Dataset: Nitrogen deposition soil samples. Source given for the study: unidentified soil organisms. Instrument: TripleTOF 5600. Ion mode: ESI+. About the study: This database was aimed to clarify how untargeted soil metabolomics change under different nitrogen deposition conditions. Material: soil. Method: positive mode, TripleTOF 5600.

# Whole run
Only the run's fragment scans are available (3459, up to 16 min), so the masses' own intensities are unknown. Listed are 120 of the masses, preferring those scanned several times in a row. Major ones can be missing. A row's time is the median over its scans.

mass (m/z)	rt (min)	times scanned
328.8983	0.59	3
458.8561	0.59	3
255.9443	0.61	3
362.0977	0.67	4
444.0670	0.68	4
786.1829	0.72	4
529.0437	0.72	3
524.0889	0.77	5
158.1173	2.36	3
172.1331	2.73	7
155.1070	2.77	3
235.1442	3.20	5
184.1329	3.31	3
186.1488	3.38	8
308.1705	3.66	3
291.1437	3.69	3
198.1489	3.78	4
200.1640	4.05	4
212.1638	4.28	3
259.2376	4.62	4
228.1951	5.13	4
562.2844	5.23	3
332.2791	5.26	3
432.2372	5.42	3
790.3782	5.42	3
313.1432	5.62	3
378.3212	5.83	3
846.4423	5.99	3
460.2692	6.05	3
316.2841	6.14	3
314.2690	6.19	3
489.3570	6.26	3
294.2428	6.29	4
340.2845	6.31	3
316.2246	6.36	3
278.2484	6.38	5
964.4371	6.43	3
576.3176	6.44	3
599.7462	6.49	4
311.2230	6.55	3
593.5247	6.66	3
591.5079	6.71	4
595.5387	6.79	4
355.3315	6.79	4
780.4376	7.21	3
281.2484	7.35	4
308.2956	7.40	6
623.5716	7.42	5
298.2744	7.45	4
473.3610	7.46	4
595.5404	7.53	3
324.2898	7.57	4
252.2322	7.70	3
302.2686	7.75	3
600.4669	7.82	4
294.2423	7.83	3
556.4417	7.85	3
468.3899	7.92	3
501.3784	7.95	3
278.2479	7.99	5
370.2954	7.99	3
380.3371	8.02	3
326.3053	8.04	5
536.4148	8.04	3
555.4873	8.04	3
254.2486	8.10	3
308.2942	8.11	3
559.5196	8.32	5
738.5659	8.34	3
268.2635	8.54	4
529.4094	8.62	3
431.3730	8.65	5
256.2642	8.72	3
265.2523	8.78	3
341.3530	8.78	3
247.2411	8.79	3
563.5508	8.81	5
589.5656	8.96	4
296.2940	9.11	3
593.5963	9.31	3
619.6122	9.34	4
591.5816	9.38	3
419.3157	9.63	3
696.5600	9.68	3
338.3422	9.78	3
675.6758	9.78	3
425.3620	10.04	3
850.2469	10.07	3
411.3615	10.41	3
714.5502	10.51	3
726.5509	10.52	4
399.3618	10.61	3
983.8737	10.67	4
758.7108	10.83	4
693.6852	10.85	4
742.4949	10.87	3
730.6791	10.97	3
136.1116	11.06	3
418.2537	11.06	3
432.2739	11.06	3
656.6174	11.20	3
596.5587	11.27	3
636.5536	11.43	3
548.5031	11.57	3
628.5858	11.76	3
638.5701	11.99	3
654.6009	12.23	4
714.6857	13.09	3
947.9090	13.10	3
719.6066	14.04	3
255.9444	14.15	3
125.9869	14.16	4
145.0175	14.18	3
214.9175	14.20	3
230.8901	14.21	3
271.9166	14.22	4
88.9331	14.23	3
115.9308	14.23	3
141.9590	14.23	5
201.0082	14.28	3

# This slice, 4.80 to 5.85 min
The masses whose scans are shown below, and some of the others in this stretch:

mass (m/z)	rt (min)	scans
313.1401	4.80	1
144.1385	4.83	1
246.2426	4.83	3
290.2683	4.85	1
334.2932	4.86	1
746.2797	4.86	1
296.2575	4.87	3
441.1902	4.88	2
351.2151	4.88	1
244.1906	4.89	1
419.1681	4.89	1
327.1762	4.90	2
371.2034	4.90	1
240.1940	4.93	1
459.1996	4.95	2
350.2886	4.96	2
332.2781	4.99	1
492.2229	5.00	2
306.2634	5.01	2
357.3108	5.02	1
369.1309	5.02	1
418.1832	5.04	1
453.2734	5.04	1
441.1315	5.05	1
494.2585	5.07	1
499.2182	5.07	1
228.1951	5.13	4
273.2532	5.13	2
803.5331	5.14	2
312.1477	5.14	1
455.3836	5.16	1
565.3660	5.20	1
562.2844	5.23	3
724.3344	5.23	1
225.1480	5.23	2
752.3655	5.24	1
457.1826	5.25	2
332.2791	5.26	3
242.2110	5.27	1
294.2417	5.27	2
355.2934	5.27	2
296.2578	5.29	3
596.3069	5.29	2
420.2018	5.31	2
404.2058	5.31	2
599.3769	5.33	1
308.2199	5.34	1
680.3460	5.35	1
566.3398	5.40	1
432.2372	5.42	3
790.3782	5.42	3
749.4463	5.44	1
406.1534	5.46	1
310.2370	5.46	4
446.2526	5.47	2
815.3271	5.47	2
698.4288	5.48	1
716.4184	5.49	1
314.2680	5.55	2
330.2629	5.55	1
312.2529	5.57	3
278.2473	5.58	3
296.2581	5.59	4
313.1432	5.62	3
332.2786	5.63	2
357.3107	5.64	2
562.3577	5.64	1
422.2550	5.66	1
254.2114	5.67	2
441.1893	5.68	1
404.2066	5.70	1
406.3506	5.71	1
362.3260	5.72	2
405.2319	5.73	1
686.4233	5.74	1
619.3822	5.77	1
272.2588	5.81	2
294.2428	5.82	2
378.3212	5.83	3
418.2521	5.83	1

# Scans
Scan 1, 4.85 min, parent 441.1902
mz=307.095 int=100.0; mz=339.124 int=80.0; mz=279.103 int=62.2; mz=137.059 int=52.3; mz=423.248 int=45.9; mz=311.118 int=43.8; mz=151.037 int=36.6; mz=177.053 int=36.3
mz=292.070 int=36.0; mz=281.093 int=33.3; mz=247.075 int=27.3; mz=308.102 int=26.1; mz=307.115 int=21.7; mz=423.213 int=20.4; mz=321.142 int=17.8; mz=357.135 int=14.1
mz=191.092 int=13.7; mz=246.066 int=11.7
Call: Tentative composition C25H29O7+.

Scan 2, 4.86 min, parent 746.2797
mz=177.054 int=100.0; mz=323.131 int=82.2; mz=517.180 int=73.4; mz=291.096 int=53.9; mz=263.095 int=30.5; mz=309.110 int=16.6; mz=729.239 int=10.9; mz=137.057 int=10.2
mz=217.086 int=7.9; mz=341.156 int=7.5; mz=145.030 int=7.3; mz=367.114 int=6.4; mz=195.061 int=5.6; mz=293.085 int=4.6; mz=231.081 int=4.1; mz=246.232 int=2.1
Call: The ion is C40H44NO13+.
Assigned peaks:
  517.180 = C22H31NO13+•
  367.114 = C28H15O+
  341.156 = C24H21O2+
  323.131 = C20H19O4+
  291.096 = C11H17NO8+•
  263.095 = C17H13NO2+•
  231.081 = C17H11O+
  217.086 = C13H13O3+
  177.054 = C10H9O3+
  145.030 = C9H5O2+

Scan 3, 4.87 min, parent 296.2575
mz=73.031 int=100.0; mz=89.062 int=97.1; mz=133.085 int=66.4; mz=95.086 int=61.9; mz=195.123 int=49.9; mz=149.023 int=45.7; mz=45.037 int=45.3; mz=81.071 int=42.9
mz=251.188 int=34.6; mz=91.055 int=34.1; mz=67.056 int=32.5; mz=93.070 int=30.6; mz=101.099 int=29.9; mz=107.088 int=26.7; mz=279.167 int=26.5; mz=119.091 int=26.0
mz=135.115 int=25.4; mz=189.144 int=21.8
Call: The ion is C18H34NO2+. A better scan would help confirm this. Some main peaks are unassigned, so the spectrum may be mixed.

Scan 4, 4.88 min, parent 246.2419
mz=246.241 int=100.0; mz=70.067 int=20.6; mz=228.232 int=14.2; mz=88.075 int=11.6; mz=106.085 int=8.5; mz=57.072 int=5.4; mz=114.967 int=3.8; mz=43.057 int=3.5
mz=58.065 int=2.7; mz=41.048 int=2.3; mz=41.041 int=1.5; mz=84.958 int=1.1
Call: Mass differences fit H2O to 228.232. Small ions: 88.075 C4H10NO+, 58.065 C3H8N+. No formula scored well. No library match.

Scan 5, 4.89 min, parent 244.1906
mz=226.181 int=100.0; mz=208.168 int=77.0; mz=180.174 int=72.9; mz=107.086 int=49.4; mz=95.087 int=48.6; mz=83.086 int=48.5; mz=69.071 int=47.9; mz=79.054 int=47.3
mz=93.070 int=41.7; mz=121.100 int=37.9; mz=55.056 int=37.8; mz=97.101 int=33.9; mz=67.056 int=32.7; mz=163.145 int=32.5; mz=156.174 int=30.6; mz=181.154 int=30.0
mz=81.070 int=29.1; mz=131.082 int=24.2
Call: Likely formula C13H25NO3 ([M+H]+, ion C13H26NO3+). Likely class: Fatty Acyls.
Assigned peaks:
  226.181 = C13H24NO2+ (loss of H2O)
  180.174 = C12H22N+ (loss of CH2O2 + H2O)
  156.174 = C10H22N+ (loss of C3H4O3)
  121.100 = C9H13+
  107.086 = C8H11+
  97.101 = C7H13+
  93.070 = C7H9+
  83.086 = C6H11+
  81.070 = C6H9+
  79.054 = C6H7+
  69.071 = C5H9+
  67.056 = C5H7+
Possible structures for C13H25NO3 [M+H]+ (probability):
  13-amino-13-oxotridecanoic acid, NC(=O)CCCCCCCCCCCC(=O)O (in silico): 0.21
  none of these: 0.79

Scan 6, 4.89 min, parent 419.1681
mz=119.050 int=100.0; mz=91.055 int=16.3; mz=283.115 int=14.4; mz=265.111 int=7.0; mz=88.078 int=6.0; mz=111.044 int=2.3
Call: Likely formula C22H26O8 ([M+H]+, ion C22H27O8+). Likely class: Benzene and substituted derivatives.
Assigned peaks:
  283.115 = C21H15O+
  119.050 = C8H7O+
  91.055 = C7H7+

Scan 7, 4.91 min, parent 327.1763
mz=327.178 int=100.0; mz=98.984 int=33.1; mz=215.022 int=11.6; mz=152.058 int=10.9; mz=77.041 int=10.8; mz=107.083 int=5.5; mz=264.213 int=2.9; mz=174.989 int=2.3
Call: Tentative composition C15H28NaO6+. Another ion of the same compound would help confirm this.

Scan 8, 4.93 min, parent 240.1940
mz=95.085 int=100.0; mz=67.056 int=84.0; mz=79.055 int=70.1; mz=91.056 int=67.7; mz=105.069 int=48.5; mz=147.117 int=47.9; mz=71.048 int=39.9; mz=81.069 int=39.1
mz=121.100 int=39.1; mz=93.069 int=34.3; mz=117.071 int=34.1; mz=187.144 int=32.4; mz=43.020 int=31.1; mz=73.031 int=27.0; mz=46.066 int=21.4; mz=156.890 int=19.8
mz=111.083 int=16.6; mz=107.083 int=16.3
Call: Small ions: 46.066 C2H8N+. Formula candidates: C14H26NO2+, score 0.15. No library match.

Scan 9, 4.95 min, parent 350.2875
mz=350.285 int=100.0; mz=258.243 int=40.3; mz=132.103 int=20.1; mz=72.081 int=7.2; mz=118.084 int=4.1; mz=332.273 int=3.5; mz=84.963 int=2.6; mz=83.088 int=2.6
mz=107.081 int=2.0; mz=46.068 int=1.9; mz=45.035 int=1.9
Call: Small ions: 132.103 C6H14NO2+, 72.081 C4H10N+. Formula candidates: C18H40NO5+, score 0.11. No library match.

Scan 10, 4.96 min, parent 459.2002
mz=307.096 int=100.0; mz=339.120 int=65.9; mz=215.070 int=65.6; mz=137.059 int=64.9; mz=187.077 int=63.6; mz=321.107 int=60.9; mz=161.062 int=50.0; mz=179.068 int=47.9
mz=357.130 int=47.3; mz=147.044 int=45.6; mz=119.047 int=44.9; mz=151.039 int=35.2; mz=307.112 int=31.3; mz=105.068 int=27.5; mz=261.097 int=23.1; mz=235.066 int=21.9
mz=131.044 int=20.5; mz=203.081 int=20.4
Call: Tentative composition C25H31O8+. Another ion of the same compound would help confirm this. Some main peaks are unassigned, so the spectrum may be mixed.

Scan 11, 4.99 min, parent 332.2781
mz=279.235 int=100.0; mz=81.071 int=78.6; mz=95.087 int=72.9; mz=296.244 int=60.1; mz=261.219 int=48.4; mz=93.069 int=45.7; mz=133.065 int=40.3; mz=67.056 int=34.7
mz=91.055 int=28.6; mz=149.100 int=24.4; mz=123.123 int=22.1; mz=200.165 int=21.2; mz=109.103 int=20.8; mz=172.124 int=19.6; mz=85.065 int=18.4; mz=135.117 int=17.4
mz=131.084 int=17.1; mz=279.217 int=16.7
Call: Tentative composition C18H38NO4+. A better scan would help confirm this.

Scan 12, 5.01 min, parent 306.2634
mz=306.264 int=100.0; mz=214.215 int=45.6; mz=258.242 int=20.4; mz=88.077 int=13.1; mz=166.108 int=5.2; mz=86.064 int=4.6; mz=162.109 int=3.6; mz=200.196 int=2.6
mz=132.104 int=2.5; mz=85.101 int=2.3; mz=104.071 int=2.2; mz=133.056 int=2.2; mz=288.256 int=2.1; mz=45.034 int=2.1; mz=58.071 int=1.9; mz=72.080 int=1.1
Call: Small ions: 88.077 C4H10NO+, 85.101 C6H13+. No formula scored well. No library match.

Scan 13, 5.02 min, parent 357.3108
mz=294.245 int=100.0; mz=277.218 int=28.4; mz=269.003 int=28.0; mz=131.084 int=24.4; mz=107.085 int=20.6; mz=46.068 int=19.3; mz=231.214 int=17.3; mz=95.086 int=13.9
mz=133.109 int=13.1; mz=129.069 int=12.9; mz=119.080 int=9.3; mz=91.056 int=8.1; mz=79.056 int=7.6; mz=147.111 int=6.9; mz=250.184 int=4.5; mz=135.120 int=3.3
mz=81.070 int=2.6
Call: Small ions: 95.086 C7H11+, 91.056 C7H7+, 79.056 C6H7+. Formula candidates: C20H41N2O3+, score 0.44. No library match.

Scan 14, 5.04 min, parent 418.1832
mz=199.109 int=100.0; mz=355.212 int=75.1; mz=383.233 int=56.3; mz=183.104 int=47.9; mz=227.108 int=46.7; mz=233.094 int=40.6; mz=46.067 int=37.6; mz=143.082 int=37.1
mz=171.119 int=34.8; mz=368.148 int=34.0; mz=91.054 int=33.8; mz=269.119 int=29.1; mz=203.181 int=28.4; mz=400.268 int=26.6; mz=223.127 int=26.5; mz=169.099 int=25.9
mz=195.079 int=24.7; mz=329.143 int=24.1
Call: Small ions: 91.054 C7H7+. No formula scored well. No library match.

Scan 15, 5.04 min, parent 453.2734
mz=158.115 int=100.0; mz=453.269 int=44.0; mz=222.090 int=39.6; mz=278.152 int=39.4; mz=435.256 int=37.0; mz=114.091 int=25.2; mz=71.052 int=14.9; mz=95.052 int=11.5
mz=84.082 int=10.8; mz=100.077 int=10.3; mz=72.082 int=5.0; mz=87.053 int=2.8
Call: Small ions: 100.077 C5H10NO+, 84.082 C5H10N+, 72.082 C4H10N+. No formula scored well. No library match.

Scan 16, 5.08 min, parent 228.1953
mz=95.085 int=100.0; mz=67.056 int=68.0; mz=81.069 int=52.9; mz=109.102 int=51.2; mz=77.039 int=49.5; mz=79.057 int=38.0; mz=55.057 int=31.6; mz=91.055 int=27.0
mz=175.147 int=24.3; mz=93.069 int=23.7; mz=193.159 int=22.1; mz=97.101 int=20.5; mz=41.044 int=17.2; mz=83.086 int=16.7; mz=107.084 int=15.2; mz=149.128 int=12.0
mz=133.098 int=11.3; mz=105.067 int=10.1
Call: The ion is C13H26NO2+.
Assigned peaks:
  193.159 = C13H21O+ (loss of H2O + NH3)
  109.102 = C8H13+
  97.101 = C7H13+
  95.085 = C7H11+
  93.069 = C7H9+
  91.055 = C7H7+
  83.086 = C6H11+
  81.069 = C6H9+
  77.039 = C6H5+
  67.056 = C5H7+

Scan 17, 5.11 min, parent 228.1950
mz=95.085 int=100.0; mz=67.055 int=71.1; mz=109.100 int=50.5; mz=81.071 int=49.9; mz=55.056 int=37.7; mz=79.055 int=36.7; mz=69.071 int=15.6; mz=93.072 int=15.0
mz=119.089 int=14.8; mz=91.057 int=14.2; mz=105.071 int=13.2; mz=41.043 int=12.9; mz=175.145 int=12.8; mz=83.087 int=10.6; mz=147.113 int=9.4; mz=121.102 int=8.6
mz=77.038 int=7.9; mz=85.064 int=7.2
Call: The ion is C13H26NO2+.
Assigned peaks:
  121.102 = C9H13+
  109.100 = C8H13+
  105.071 = C8H9+
  95.085 = C7H11+
  85.064 = C5H9O+
  83.087 = C6H11+
  81.071 = C6H9+
  79.055 = C6H7+
  77.038 = C6H5+
  67.055 = C5H7+

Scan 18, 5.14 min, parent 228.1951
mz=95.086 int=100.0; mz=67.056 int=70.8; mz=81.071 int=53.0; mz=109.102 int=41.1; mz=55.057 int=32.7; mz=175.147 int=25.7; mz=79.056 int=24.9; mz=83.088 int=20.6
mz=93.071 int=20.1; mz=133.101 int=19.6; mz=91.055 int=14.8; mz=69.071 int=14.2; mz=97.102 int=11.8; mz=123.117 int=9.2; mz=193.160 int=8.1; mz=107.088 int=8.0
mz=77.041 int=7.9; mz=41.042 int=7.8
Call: The ion is C13H26NO2+.
Assigned peaks:
  193.160 = C13H21O+ (loss of H2O + NH3)
  175.147 = C13H19+ (loss of 2 H2O + NH3)
  133.101 = C10H13+
  123.117 = C9H15+
  109.102 = C8H13+
  97.102 = C7H13+
  95.086 = C7H11+
  93.071 = C7H9+
  91.055 = C7H7+
  81.071 = C6H9+
  69.071 = C5H9+

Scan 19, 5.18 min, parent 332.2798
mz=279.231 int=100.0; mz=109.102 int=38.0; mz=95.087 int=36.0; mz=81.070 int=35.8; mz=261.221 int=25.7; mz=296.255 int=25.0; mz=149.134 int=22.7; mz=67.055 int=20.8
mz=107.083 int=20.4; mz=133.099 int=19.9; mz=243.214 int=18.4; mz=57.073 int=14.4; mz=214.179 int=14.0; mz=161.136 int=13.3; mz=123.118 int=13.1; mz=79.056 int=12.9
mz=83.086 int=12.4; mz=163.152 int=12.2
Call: Likely formula C18H34O4 ([M+NH4]+, ion C18H38NO4+). Likely class: Fatty Acyls.
Assigned peaks:
  279.231 = C18H31O2+ (loss of 2 H2O + NH3)
  261.221 = C18H29O+
  214.179 = C12H24NO2+
  123.118 = C9H15+
  109.102 = C8H13+
  95.087 = C7H11+
  83.086 = C6H11+
  81.070 = C6H9+
  67.055 = C5H7+

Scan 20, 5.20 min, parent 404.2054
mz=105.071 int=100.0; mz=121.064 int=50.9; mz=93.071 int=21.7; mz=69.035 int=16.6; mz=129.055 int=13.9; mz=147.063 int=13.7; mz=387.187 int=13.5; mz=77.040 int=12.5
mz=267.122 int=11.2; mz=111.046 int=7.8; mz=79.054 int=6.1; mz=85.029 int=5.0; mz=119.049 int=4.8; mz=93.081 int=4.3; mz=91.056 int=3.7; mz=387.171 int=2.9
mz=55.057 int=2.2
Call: Likely formula C22H26O6 ([M+NH4]+, ion C22H30NO6+).
Assigned peaks:
  267.122 = C14H19O5+
  129.055 = C6H9O3+
  121.064 = C8H9O+
  119.049 = C8H7O+
  105.071 = C8H9+
  93.071 = C7H9+
  85.029 = C4H5O2+
  79.054 = C6H7+
  77.040 = C6H5+
Possible structures for C22H26O6 [M+NH4]+ (probability):
  Cc1ccc(C2OC3COC(c4ccc(C)cc4)OC3C(C(O)CO)O2)cc1: 0.47
  Cc1ccc(C2OCC(C(O)C(O)C3COC(c4ccc(C)cc4)O3)O2)cc1: 0.09
  Cc1ccccc1C1OC2COC(c3ccccc3C)OC2C(C(O)CO)O1: 0.04
  Cc1ccc(C2OCC(C3OC(c4ccc(C)cc4)OC3C(O)CO)O2)cc1: 0.03
  none of these: 0.37

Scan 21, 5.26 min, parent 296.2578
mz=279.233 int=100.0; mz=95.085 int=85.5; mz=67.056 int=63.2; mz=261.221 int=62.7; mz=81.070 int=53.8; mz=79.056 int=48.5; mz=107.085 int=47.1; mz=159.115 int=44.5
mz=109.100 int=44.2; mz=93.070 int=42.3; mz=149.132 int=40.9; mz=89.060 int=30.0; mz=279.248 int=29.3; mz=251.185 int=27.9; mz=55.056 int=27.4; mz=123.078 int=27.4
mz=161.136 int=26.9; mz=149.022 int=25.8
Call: The ion is C18H34NO2+.
Assigned peaks:
  279.233 = C18H31O2+ (loss of NH3)
  261.221 = C18H29O+ (loss of H2O + NH3)
  149.132 = C11H17+
  109.100 = C8H13+
  107.085 = C8H11+
  95.085 = C7H11+
  93.070 = C7H9+
  81.070 = C6H9+

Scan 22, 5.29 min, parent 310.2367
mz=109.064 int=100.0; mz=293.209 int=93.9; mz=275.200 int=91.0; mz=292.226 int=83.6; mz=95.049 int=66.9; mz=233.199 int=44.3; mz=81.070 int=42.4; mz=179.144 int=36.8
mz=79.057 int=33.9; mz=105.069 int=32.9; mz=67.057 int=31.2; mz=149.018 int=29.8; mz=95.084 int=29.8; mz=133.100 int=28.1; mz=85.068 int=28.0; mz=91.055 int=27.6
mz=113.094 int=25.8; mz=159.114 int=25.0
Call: The ion is C18H32NO3+.
Assigned peaks:
  292.226 = C18H30NO2+ (loss of H2O)
  275.200 = C18H27O2+ (loss of H2O + NH3)
  179.144 = C12H19O+
  109.064 = C7H9O+
  105.069 = C8H9+
  95.049 = C6H7O+
  91.055 = C7H7+
  81.070 = C6H9+

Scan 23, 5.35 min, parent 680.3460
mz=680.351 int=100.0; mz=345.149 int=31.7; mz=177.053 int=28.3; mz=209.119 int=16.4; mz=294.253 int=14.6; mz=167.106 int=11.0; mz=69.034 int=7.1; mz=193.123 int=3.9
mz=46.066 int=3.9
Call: Small ions: 69.034 C4H5O+, 46.066 C2H8N+. No formula scored well. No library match.

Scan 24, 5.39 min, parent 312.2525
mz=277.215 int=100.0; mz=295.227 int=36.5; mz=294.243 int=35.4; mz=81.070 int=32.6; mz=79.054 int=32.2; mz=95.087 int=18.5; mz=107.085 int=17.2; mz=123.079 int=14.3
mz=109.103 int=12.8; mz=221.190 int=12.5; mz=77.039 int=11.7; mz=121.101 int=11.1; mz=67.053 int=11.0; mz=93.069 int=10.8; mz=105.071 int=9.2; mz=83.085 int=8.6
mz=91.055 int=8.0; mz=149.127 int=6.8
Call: The ion is C18H34NO3+.
Assigned peaks:
  295.227 = C18H31O3+ (loss of NH3)
  294.243 = C18H32NO2+ (loss of H2O)
  277.215 = C18H29O2+ (loss of H2O + NH3)
  221.190 = C15H25O+ (loss of C3H9NO2)
  121.101 = C9H13+
  107.085 = C8H11+
  105.071 = C8H9+
  95.087 = C7H11+
  93.069 = C7H9+
  91.055 = C7H7+
  83.085 = C6H11+
  81.070 = C6H9+
  79.054 = C6H7+
  77.039 = C6H5+
  67.053 = C5H7+

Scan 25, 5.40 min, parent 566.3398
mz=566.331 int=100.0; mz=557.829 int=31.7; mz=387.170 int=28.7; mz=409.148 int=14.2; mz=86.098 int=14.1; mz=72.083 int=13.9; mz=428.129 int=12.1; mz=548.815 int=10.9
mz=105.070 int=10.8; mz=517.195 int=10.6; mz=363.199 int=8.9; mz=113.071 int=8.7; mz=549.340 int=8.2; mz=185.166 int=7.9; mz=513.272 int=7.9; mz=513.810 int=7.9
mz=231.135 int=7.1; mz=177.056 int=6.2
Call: Small ions: 113.071 C5H9N2O+, 105.070 C8H9+, 86.098 C5H12N+. No formula scored well. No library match.

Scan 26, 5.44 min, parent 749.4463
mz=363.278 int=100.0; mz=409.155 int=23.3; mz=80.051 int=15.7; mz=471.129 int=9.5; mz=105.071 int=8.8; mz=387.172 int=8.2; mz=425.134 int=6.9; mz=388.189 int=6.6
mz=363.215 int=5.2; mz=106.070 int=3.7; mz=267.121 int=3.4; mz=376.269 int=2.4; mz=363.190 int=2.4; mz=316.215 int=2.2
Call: Small ions: 105.071 C8H9+, 80.051 C5H6N+. No formula scored well. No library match.

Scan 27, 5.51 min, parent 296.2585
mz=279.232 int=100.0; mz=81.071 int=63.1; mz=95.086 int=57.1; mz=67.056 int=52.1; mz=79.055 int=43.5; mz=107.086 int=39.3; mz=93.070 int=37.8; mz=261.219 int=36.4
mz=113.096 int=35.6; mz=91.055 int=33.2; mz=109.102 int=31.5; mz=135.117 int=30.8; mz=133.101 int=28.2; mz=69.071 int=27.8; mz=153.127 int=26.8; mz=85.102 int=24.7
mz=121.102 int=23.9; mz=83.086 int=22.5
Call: The ion is C18H34NO2+.
Assigned peaks:
  279.232 = C18H31O2+ (loss of NH3)
  153.127 = C10H17O+
  135.117 = C10H15+
  133.101 = C10H13+
  121.102 = C9H13+
  113.096 = C7H13O+
  109.102 = C8H13+
  107.086 = C8H11+
  95.086 = C7H11+
  93.070 = C7H9+
  91.055 = C7H7+
  85.102 = C6H13+
  83.086 = C6H11+
  81.071 = C6H9+
  79.055 = C6H7+
  69.071 = C5H9+

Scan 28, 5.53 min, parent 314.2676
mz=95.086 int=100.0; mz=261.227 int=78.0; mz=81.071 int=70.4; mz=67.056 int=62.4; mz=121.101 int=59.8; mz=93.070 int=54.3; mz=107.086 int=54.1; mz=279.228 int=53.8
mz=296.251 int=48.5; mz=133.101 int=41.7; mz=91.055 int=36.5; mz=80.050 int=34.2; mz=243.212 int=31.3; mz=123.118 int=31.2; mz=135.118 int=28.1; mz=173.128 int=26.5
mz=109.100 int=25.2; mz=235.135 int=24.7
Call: The ion is C18H36NO3+.
Assigned peaks:
  243.212 = C18H27+
  135.118 = C10H15+
  133.101 = C10H13+
  123.118 = C9H15+
  121.101 = C9H13+
  107.086 = C8H11+
  95.086 = C7H11+
  93.070 = C7H9+
  91.055 = C7H7+
  81.071 = C6H9+
  80.050 = C5H6N+

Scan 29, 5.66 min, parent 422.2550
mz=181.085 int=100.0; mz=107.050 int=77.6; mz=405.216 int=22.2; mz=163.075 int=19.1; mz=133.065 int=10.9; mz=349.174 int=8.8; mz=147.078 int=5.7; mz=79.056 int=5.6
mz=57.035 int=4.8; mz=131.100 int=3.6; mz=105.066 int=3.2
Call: Likely formula C23H32O6 ([M+NH4]+, ion C23H36NO6+).
Assigned peaks:
  181.085 = C10H13O3+
  163.075 = C10H11O2+
  133.065 = C9H9O+
  107.050 = C7H7O+

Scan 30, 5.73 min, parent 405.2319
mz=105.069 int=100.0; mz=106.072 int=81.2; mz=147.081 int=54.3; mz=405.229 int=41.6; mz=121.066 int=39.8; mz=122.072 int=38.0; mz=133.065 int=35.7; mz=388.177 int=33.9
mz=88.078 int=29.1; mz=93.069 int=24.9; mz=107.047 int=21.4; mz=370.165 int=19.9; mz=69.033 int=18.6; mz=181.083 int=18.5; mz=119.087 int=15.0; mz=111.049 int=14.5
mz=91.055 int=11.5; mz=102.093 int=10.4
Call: Small ions: 121.066 C8H9O+, 119.087 C9H11+, 91.055 C7H7+. No formula scored well. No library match.

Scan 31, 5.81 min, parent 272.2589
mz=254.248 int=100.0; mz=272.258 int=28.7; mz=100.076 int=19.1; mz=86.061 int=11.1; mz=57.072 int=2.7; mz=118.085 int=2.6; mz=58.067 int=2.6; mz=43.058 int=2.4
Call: The ion is C16H34NO2+. Possibly formed in the source.
Assigned peaks:
  272.258 = C16H34NO2+ precursor
  254.248 = C16H32NO+ (loss of H2O)
  100.076 = C5H10NO+
  86.061 = C4H8NO+

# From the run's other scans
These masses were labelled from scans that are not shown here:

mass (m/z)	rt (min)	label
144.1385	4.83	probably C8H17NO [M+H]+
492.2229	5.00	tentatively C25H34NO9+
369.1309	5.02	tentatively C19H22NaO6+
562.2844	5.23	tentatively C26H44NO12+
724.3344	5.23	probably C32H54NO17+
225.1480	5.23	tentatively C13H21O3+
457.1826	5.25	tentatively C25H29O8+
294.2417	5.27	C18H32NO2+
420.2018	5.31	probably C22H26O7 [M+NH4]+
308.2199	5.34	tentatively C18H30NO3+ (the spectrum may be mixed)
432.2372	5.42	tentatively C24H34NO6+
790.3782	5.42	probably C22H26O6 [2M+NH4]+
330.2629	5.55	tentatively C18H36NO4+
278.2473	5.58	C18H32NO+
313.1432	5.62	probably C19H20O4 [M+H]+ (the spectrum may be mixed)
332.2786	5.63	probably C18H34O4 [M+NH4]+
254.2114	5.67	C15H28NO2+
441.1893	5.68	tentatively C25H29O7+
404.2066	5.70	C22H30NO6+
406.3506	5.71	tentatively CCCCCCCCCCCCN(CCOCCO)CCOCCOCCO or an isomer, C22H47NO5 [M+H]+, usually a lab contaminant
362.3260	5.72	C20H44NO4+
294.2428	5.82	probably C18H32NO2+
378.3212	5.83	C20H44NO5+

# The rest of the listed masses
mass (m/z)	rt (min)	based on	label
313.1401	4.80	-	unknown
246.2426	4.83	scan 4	unknown
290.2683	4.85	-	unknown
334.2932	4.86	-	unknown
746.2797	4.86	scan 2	C40H44NO13+
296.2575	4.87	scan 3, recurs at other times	probably C18H34NO2+ (the spectrum may be mixed) (perhaps background, or a peak's tail)
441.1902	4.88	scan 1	tentatively C25H29O7+
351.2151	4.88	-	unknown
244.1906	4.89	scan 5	probably C13H25NO3 [M+H]+
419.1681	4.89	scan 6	probably C22H26O8 [M+H]+
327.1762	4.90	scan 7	tentatively C15H28NaO6+
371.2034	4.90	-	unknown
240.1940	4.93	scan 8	unknown
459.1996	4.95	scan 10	tentatively C25H31O8+ (the spectrum may be mixed)
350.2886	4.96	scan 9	unknown
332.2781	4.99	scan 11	tentatively C18H38NO4+
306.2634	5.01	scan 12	unknown
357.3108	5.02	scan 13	unknown
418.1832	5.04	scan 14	unknown
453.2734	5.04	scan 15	unknown
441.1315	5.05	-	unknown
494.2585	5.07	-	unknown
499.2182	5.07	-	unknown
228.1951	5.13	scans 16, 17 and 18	C13H26NO2+
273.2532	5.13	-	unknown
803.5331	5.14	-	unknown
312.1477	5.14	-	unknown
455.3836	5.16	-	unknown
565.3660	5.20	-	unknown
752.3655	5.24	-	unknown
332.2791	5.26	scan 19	probably C18H34O4 [M+NH4]+
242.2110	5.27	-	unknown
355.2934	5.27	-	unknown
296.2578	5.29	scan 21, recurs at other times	C18H34NO2+ (perhaps background, or a peak's tail)
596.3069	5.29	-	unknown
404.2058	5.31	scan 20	probably C22H26O6 [M+NH4]+
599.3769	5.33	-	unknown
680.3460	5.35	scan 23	unknown
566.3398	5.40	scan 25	unknown
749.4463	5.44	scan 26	unknown
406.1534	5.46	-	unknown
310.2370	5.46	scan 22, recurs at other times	C18H32NO3+ (perhaps background, or a peak's tail)
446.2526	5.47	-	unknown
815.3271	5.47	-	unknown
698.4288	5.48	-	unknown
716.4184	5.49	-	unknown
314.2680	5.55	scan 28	C18H36NO3+
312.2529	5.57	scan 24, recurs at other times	C18H34NO3+ (perhaps background, or a peak's tail)
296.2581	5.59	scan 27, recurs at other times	C18H34NO2+ (perhaps background, or a peak's tail)
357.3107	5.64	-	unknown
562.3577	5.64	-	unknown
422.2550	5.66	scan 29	probably C23H32O6 [M+NH4]+
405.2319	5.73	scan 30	unknown
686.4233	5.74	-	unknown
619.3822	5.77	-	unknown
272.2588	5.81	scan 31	C16H34NO2+
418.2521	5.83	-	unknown